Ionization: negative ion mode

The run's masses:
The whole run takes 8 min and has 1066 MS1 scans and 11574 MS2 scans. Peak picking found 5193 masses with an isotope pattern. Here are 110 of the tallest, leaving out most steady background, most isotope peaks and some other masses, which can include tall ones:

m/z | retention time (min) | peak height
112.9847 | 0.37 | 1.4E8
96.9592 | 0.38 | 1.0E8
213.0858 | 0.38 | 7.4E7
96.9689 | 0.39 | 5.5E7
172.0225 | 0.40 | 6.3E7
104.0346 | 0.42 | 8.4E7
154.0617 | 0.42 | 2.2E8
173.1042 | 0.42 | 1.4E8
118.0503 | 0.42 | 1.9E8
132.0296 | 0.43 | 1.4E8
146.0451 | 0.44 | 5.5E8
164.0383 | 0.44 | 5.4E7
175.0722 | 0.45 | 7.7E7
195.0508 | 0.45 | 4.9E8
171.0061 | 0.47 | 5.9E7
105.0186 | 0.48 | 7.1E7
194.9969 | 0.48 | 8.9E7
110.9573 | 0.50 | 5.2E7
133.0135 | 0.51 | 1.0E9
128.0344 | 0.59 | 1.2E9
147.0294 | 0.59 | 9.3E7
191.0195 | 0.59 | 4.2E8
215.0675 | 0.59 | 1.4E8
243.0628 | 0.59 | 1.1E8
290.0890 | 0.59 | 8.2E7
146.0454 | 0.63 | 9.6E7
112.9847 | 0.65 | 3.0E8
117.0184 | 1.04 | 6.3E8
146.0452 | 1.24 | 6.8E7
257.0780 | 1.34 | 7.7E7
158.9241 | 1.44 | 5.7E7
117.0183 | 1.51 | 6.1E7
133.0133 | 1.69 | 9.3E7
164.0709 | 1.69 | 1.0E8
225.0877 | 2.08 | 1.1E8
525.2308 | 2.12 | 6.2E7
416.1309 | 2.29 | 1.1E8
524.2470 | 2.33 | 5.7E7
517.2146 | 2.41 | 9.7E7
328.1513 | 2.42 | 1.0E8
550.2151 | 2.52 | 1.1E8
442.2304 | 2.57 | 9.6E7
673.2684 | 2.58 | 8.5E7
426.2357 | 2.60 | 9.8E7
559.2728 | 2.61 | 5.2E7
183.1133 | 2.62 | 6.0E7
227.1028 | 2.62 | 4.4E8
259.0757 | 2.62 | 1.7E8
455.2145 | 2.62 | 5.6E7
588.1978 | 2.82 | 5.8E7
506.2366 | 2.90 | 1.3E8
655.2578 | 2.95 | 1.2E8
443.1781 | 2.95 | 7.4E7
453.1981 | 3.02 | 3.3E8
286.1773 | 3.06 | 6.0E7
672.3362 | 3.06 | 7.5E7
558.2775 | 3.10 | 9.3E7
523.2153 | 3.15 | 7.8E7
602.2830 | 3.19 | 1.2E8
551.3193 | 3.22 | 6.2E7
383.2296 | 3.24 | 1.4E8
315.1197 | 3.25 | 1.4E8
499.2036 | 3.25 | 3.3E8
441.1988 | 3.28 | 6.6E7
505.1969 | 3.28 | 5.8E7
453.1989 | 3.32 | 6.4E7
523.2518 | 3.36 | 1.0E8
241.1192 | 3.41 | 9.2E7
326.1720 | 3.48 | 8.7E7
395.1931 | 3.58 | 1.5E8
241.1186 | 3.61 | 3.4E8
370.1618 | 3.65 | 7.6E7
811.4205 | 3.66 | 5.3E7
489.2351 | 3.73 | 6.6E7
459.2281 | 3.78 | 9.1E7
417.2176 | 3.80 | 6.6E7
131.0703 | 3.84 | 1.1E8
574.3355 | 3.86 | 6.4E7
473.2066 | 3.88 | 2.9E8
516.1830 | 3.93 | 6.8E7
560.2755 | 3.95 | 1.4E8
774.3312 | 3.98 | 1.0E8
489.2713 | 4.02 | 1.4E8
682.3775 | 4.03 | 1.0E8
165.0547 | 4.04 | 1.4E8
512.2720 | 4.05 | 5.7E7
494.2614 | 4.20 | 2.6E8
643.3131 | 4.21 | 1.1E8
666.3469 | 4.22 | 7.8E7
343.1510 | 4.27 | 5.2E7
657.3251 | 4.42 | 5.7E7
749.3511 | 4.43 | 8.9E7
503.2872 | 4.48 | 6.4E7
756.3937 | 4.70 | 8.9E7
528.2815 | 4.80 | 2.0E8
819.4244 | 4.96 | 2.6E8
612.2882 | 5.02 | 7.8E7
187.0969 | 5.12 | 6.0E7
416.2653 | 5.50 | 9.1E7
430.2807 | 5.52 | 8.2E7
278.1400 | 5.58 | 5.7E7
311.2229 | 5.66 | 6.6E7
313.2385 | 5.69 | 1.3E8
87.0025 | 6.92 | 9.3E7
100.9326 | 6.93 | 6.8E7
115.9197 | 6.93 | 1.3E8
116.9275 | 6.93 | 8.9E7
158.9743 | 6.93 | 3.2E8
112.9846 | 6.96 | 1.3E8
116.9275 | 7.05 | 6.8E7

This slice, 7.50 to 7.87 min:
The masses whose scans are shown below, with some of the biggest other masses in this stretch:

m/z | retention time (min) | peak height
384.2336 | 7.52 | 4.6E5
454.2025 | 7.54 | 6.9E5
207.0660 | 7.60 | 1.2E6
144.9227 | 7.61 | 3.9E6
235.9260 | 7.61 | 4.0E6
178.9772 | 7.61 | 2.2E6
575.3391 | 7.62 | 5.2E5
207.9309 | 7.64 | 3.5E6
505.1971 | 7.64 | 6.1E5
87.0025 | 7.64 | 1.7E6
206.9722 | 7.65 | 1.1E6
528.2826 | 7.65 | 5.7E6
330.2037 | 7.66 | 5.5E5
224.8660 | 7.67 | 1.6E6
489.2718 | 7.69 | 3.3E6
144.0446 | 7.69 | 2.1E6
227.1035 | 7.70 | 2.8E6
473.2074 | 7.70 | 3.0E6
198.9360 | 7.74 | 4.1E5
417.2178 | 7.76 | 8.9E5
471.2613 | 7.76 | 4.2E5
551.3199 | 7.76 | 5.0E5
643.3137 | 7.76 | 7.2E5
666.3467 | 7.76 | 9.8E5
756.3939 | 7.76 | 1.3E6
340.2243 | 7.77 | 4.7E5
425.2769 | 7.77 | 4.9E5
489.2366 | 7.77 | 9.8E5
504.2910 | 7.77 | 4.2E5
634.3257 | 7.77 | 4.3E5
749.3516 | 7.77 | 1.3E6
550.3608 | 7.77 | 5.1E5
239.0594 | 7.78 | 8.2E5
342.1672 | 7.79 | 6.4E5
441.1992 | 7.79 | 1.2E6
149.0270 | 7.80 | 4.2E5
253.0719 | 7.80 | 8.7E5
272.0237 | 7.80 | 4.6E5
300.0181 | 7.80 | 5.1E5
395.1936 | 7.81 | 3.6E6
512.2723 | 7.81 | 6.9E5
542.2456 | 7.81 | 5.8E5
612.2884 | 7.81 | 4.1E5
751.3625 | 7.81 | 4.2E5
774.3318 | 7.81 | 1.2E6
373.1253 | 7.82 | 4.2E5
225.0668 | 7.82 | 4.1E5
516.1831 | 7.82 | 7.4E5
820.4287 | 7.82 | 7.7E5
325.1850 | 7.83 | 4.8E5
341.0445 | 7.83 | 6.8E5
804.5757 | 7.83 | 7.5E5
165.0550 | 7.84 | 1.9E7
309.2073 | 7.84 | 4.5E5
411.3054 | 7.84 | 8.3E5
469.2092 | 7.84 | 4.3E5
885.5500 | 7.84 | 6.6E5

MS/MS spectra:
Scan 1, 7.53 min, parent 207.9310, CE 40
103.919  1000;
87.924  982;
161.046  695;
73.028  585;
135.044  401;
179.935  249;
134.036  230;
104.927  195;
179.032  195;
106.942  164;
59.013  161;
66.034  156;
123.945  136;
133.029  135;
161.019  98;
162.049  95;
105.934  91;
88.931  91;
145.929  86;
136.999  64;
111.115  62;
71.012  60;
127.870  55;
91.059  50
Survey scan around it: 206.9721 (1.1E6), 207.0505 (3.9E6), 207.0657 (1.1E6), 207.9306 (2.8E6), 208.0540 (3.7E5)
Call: Neutral losses: CO to 179.935.

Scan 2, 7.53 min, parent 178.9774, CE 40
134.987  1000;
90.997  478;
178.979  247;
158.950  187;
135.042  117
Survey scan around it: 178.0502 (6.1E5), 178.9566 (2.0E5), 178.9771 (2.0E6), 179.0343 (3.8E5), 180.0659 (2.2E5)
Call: Likely inorganic or metal-containing ion. Estimated probability 0.80.

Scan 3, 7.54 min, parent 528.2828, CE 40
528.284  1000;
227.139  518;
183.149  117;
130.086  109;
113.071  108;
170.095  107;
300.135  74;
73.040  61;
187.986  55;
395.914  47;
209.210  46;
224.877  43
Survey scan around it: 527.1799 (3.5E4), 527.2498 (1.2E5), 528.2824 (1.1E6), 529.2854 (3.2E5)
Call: Small ions: 113.071 C5H9N2O-, 73.040 C2H5N2O-.

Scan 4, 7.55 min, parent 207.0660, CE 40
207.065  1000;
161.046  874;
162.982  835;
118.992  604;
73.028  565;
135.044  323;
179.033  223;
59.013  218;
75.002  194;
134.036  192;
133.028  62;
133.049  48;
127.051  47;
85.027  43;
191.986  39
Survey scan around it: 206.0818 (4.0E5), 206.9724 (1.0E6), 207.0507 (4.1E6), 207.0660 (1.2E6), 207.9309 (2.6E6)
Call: The ion is C11H11O4-. The spectrum may be mixed.

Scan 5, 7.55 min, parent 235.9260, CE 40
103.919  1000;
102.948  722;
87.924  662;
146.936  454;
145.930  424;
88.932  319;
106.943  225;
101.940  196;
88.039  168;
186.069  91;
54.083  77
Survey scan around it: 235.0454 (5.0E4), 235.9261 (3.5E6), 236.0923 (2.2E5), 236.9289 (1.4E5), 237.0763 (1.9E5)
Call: Likely inorganic or metal-containing ion. Estimated probability 0.80.

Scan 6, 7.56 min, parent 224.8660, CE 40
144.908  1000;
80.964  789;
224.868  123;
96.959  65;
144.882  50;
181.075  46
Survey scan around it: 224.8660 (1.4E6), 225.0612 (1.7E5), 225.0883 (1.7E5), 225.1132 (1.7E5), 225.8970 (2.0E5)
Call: Likely inorganic or metal-containing ion. Estimated probability 0.80.

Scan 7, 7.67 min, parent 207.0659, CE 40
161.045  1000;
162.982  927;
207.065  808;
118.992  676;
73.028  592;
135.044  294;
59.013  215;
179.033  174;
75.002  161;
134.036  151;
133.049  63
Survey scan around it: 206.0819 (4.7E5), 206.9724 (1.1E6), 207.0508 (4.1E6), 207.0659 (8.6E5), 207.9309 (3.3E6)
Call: The ion is C11H11O4-. A better scan would help confirm this. Some main peaks are unassigned, so the spectrum may be mixed. The spectrum may be mixed.

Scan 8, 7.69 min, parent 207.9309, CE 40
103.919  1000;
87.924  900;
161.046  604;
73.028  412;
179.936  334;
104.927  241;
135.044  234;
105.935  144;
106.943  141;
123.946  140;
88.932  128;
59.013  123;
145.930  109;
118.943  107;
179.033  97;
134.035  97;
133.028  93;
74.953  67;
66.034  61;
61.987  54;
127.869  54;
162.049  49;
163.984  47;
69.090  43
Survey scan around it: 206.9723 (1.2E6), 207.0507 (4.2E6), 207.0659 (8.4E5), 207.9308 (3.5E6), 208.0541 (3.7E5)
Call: No confident match or formula.

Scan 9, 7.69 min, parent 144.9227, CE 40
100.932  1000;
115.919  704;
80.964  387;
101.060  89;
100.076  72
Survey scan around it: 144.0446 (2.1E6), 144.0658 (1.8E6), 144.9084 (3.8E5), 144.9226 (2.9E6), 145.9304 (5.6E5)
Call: Likely inorganic or metal-containing ion. Estimated probability 0.80.

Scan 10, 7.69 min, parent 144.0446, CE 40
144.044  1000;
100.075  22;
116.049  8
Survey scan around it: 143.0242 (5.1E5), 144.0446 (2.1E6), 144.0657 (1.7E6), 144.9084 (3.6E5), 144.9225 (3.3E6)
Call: Best ion formula, uncertain: C9H6NO-.

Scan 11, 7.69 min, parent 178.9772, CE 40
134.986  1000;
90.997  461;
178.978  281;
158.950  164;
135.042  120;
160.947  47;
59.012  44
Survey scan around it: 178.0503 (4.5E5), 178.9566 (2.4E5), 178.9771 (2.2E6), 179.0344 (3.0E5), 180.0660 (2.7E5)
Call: Likely inorganic or metal-containing ion. Estimated probability 0.80.

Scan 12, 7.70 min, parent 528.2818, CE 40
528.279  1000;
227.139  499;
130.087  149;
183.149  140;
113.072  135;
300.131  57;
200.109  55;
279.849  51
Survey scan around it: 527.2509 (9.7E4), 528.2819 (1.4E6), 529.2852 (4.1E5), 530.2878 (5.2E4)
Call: Ion C27H38N5O6-, likely [M-H]- of C27H39N5O6; structure open. Estimated probability 0.97.
Structure candidates for C27H39N5O6 [M-H]-, most likely first: CC(C)CC(NC(=O)C1CCCN1C(=O)C(Cc1ccccc1)NC(=O)C1CCCN1C(=O)CN)C(=O)O: 16%; CCC(C)C(NC(=O)C1CCCN1C(=O)C(Cc1ccccc1)NC(=O)C1CCCN1C(=O)CN)C(=O)O: 8%; not listed: 76%
Assigned peaks: 113.072 = C5H9N2O-; 130.087 = C6H12NO2-; 183.149 = C10H19N2O-; 227.139 = C11H19N2O3-; 528.279 = C27H38N5O6- precursor

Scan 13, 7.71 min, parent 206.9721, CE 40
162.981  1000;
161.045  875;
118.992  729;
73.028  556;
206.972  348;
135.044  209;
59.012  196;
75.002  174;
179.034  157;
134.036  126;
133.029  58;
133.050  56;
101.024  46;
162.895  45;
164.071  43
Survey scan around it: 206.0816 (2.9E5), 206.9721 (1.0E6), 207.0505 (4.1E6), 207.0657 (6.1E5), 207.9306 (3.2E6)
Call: Neutral losses: CO2 to 162.981. Small ions: 59.012 C2H3O2-. The spectrum may be mixed.

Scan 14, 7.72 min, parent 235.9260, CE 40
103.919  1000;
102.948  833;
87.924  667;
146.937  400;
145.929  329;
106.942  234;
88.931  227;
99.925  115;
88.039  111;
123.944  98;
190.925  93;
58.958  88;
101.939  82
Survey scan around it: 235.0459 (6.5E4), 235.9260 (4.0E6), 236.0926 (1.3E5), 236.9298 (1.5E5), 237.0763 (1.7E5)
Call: Likely inorganic or metal-containing ion. Estimated probability 0.80.

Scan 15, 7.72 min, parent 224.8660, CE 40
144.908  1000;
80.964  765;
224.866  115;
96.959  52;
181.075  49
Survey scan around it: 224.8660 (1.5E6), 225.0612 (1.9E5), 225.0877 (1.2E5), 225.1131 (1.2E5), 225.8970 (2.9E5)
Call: Likely inorganic or metal-containing ion. Estimated probability 0.80.

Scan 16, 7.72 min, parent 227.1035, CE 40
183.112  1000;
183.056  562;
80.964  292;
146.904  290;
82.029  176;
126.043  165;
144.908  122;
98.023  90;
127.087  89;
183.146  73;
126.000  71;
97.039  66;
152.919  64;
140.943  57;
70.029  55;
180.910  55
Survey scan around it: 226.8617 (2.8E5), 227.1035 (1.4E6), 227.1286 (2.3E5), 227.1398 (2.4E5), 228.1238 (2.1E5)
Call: Neutral losses: CO2 to 183.112. Small ions: 70.029 C3H4NO-.

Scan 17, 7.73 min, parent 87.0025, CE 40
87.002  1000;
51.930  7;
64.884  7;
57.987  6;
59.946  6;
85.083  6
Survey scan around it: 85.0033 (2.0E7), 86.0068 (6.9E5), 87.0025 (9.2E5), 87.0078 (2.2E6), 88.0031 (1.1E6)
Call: Likely inorganic or metal-containing ion. Estimated probability 0.65. The spectrum may be mixed.

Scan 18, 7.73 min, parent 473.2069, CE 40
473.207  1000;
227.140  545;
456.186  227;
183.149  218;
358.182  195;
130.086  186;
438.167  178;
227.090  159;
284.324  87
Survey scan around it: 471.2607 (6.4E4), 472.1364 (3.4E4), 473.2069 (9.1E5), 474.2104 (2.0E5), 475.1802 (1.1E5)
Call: Probably not a sample metabolite as such: magnesium adduct ion, MgC18H33N4O9-. Estimated probability 0.51.

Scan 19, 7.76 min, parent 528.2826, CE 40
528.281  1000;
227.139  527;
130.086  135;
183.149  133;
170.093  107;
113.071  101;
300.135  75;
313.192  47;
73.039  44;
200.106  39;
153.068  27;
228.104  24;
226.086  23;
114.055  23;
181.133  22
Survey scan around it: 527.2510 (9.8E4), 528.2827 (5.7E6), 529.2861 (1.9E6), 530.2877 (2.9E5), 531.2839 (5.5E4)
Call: Ion C27H38N5O6-, likely [M-H]- of C27H39N5O6; structure open. Estimated probability 0.99.
Structure candidates for C27H39N5O6 [M-H]-, most likely first: CC(C)CC(NC(=O)C1CCCN1C(=O)C(Cc1ccccc1)NC(=O)C1CCCN1C(=O)CN)C(=O)O: 16%; CCC(C)C(NC(=O)C1CCCN1C(=O)C(Cc1ccccc1)NC(=O)C1CCCN1C(=O)CN)C(=O)O: 8%; not listed: 76%
Assigned peaks: 73.039 = C2H5N2O-; 113.071 = C5H9N2O-; 114.055 = C5H8NO2-; 130.086 = C6H12NO2-; 170.093 = C7H12N3O2-; 181.133 = C10H17N2O-; 183.149 = C10H19N2O-; 200.106 = C13H14NO-; 226.086 = C14H12NO2-; 227.139 = C11H19N2O3-; 313.192 = C24H25-; 528.281 = C27H38N5O6- precursor

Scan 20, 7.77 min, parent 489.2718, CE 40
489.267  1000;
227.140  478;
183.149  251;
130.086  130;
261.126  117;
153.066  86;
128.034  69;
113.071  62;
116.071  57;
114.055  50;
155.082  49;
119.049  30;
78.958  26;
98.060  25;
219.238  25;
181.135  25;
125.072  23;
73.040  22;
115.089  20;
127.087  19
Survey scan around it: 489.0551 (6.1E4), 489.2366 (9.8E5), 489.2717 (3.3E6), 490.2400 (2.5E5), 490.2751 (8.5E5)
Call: The ion is C25H37N4O6-. Estimated probability 0.99.
Assigned peaks: 73.040 = C2H5N2O-; 98.060 = C5H8NO-; 113.071 = C5H9N2O-; 114.055 = C5H8NO2-; 116.071 = C5H10NO2-; 119.049 = C8H7O-; 125.072 = C6H9N2O-; 127.087 = C6H11N2O-; 128.034 = C5H6NO3-; 130.086 = C6H12NO2-; 153.066 = C7H9N2O2-; 155.082 = C7H11N2O2-; 183.149 = C10H19N2O-; 227.140 = C11H19N2O3-; 261.126 = C19H17O-; 489.267 = C25H37N4O6- precursor

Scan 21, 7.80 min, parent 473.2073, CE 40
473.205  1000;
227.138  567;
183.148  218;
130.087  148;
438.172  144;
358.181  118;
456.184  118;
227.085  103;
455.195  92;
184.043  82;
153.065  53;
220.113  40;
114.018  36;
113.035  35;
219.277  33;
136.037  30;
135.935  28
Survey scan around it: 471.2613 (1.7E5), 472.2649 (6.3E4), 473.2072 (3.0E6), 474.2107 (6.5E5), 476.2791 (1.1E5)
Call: Probably not a sample metabolite as such: magnesium adduct ion, MgC18H33N4O9-. Estimated probability 0.51.

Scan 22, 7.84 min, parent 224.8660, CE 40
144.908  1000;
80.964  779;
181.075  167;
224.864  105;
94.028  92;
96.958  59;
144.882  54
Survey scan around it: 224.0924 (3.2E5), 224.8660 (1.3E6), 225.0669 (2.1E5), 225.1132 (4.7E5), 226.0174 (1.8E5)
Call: Likely inorganic or metal-containing ion. Estimated probability 0.80. The spectrum may be mixed.

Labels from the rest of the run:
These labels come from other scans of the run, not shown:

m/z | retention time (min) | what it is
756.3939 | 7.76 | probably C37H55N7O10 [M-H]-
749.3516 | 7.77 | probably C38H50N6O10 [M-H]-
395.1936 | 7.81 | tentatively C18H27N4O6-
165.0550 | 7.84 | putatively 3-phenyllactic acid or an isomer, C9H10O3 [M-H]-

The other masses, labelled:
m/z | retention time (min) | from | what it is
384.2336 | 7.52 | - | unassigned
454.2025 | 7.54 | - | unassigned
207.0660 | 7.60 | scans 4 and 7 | probably C11H11O4- (the spectrum may be mixed)
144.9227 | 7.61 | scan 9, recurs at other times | probably an inorganic or metal-containing ion (perhaps background, or a peak's tail)
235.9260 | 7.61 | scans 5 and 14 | probably an inorganic or metal-containing ion
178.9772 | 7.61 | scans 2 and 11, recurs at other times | probably an inorganic or metal-containing ion (perhaps background, or a peak's tail)
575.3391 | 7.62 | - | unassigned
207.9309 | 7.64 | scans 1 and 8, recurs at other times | unassigned (perhaps background, or a peak's tail)
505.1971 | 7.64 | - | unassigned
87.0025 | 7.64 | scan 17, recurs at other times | probably an inorganic or metal-containing ion (perhaps background, or a peak's tail)
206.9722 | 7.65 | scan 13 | unassigned
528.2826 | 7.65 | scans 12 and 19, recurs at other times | probably C27H39N5O6 [M-H]- (perhaps background, or a peak's tail)
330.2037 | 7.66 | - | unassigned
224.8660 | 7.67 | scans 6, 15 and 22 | probably an inorganic or metal-containing ion
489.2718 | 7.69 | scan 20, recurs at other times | C25H37N4O6- (perhaps background, or a peak's tail)
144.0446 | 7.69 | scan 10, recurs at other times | tentatively C9H6NO- (perhaps background, or a peak's tail)
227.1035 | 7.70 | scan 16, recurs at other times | unassigned (perhaps background, or a peak's tail)
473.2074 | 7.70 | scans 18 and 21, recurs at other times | probably a magnesium adduct ion (perhaps background, or a peak's tail)
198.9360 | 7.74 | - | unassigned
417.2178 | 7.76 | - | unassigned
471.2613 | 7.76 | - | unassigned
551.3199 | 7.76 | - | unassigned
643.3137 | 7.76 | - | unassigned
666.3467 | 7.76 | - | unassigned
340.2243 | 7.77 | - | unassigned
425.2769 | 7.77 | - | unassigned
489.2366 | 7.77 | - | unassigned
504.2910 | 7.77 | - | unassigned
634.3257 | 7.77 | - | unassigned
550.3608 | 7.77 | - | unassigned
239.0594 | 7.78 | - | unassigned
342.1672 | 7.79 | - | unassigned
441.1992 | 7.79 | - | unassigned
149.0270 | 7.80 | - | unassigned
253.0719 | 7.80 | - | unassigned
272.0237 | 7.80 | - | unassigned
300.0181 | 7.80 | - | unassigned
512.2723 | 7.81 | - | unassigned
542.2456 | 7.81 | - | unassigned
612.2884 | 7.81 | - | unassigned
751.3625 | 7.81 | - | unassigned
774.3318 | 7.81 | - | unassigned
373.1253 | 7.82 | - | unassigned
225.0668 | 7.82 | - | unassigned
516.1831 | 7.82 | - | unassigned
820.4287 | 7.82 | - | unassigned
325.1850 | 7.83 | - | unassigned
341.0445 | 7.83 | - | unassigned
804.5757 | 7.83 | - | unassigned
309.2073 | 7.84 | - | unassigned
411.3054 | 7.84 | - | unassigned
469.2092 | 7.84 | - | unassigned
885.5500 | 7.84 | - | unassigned